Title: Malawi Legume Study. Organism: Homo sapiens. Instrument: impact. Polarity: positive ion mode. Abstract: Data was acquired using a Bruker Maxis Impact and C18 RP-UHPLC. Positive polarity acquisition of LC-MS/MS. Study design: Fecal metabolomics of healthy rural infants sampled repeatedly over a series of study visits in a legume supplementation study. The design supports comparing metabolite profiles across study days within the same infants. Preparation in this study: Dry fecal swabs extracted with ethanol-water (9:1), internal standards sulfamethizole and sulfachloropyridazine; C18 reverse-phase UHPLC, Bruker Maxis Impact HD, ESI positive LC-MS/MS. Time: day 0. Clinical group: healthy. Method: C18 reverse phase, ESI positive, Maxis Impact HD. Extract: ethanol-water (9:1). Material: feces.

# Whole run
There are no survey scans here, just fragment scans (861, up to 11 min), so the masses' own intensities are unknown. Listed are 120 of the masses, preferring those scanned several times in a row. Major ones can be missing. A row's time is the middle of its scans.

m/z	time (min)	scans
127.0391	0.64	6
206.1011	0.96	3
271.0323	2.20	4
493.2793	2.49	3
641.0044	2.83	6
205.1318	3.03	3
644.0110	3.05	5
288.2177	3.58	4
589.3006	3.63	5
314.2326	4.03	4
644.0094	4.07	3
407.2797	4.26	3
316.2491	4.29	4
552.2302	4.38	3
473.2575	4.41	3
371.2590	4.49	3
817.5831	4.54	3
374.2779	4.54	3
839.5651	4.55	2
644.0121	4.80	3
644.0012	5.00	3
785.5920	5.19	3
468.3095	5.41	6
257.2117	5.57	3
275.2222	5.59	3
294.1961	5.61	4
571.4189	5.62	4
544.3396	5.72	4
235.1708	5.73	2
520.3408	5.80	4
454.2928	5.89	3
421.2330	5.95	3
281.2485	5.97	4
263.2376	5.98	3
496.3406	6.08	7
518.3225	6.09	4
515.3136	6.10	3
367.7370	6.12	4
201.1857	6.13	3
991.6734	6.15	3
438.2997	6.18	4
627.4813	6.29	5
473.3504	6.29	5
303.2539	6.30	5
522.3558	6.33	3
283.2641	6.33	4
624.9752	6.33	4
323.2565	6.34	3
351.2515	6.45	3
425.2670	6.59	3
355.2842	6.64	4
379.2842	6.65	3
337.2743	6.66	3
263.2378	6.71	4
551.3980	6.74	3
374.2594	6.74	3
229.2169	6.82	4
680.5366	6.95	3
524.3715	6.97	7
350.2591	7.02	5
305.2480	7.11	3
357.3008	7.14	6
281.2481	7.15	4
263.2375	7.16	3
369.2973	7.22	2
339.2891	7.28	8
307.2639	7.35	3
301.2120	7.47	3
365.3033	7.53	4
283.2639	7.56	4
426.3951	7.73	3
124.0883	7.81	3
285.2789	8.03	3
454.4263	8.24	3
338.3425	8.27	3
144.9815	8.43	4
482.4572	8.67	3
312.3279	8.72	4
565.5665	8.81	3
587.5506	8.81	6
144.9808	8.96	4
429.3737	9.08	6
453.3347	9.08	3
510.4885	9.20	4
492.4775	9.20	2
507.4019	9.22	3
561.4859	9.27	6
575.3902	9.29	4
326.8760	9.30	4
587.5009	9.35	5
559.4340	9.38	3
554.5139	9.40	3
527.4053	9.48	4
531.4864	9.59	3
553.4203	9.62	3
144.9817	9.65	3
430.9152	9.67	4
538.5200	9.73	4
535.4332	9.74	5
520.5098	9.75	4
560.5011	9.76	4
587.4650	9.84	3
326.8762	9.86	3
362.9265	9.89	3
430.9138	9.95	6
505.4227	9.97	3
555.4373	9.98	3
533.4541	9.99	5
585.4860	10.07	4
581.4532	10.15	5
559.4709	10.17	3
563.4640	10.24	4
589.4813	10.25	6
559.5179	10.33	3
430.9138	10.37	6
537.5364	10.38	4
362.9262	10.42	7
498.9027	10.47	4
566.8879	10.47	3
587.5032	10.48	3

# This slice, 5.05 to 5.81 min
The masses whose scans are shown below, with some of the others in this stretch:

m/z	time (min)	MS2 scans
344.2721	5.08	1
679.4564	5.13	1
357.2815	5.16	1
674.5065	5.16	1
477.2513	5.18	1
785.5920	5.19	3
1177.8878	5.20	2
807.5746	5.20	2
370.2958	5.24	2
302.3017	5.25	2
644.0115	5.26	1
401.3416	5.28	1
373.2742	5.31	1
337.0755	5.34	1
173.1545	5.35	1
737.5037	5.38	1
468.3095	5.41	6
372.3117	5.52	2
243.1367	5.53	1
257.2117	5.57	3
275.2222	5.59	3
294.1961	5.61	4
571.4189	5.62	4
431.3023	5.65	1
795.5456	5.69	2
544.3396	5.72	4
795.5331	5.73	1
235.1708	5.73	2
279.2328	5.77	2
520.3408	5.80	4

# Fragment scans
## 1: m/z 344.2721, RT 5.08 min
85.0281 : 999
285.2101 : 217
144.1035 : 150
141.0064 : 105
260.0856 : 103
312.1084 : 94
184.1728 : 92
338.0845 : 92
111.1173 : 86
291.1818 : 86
Small ions: 111.1173 C8H15+, 85.0281 C4H5O2+. Formula: undetermined. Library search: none.

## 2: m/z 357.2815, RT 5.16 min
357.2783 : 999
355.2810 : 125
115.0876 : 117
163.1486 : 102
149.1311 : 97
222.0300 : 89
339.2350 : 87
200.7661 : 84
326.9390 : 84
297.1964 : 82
Best ion formula, uncertain: C24H37O2+. A better scan would help confirm this.

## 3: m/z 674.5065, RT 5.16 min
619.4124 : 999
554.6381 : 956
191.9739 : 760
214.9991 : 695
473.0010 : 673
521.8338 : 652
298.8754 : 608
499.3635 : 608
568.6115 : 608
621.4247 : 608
Best ion formula, uncertain: C33H72NO12+. A better scan would help confirm this. Some main peaks are unassigned, so the spectrum may be mixed.

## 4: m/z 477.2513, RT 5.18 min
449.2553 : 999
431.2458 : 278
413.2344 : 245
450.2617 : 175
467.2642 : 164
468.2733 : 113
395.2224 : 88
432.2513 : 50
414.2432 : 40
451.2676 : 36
Losses from the precursor: CO to 449.2553, CH2O2 to 431.2458, CH2O2 + H2O to 413.2344. Formula candidates: C25H38N2O5P+, score 0.27; C27H33N4O4+, score 0.20. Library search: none.

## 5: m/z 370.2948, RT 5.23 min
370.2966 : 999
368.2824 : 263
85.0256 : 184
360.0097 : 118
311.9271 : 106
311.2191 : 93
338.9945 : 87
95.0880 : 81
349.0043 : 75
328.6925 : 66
Losses from the precursor: C3H9N to 311.2191. Best ion formula, uncertain: C21H40NO4+.

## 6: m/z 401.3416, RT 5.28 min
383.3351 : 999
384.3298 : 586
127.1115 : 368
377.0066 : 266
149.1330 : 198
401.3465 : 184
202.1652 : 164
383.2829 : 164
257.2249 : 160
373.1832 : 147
Assigned product ions: 257.2249 C19H29+, 149.1330 C11H17+, 127.1115 C8H15O+. Best ion formula, uncertain: C27H45O2+. Some main peaks are unassigned, so the spectrum may be mixed.

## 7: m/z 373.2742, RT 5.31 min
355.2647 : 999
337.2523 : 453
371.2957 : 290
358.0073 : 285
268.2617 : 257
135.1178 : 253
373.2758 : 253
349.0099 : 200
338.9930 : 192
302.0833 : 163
Losses from the precursor: 2 H2O to 337.2523. Likely formula C24H36O3 ([M+H]+, ion C24H37O3+). Some main peaks are unassigned, so the spectrum may be mixed.

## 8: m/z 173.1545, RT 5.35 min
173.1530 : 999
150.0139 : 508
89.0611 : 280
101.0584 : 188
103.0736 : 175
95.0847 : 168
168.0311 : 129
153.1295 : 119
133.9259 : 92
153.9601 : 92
Fragments: 101.0584 C5H9O2+, 95.0847 C7H11+. Likely formula C10H20O2 ([M+H]+, ion C10H21O2+).

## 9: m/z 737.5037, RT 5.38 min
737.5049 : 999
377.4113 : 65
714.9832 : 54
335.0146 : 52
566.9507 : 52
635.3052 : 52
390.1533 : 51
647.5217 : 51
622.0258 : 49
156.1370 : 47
Best ion formula, uncertain: C36H74NaO13+. This ion alone may not settle the call.

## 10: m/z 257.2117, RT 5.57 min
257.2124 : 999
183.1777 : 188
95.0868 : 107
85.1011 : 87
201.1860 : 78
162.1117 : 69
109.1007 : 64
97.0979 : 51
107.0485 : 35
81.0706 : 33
Likely formula C15H28O3 ([M+H]+, ion C15H29O3+).

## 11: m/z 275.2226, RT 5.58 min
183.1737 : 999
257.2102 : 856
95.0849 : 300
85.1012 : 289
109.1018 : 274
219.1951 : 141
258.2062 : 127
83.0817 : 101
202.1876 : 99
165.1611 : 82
Losses from the precursor: H2O to 257.2102. Assigned product ions: 257.2102 C15H29O3+, 183.1737 C12H23O+, 95.0849 C7H11+, 85.1012 C6H13+. Likely the lipid MG 12:0 (C15H30O4, [M+H]+).

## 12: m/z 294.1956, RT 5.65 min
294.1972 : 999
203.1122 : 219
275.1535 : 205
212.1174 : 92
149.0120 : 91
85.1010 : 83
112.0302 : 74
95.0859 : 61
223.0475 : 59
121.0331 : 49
Small ions: 95.0859 C7H11+, 85.1010 C6H13+. Formula: undetermined. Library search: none.

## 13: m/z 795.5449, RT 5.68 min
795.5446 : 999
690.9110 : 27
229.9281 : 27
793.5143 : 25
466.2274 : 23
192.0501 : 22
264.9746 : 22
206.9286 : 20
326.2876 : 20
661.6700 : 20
Best ion formula, uncertain: C39H80NaO14+. This ion alone may not settle the call.

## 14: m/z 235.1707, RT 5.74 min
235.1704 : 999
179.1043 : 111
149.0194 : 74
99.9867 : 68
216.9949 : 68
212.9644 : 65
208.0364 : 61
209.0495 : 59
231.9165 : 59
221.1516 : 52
Ion formula C15H23O2+; adduct and structure open. A better scan would help confirm this.

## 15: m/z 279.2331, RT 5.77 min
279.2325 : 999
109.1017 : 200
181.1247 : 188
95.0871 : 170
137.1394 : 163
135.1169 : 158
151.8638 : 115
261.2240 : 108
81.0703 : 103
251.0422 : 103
Best ion formula, uncertain: C18H31O2+.

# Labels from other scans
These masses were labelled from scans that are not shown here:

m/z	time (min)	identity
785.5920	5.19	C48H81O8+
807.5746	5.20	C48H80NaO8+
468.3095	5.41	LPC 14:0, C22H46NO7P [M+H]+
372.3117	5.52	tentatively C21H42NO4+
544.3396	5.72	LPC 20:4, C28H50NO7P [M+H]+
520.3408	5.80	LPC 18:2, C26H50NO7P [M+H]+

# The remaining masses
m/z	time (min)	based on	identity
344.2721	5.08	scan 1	unlabelled
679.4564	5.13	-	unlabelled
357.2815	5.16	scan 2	tentatively C24H37O2+
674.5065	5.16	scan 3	tentatively C33H72NO12+ (the spectrum may be mixed)
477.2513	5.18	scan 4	unlabelled
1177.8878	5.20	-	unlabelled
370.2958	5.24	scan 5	tentatively C21H40NO4+
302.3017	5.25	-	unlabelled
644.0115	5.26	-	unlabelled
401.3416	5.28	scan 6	tentatively C27H45O2+ (the spectrum may be mixed)
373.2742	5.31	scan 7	probably C24H36O3 [M+H]+ (the spectrum may be mixed)
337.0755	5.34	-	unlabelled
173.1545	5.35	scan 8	probably C10H20O2 [M+H]+
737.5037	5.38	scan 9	tentatively C36H74NaO13+
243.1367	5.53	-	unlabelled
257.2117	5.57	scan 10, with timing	probably [M+H-H2O]+ of the molecule that gives 275.2222 (likely MG 12:0)
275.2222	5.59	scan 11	likely MG 12:0, C15H30O4 [M+H]+
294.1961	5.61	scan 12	unlabelled
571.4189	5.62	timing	probably [2M+Na]+ of the molecule that gives 275.2222 (likely MG 12:0)
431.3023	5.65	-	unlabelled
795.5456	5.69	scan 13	tentatively C39H80NaO14+
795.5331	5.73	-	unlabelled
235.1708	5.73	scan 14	probably C15H23O2+
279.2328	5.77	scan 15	tentatively C18H31O2+

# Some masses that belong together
- At 5.59 min, 3 masses probably come from one molecule, likely MG 12:0 (C15H30O4): 275.2222 [M+H]+, 257.2117 [M+H-H2O]+ and 571.4189 [2M+Na]+.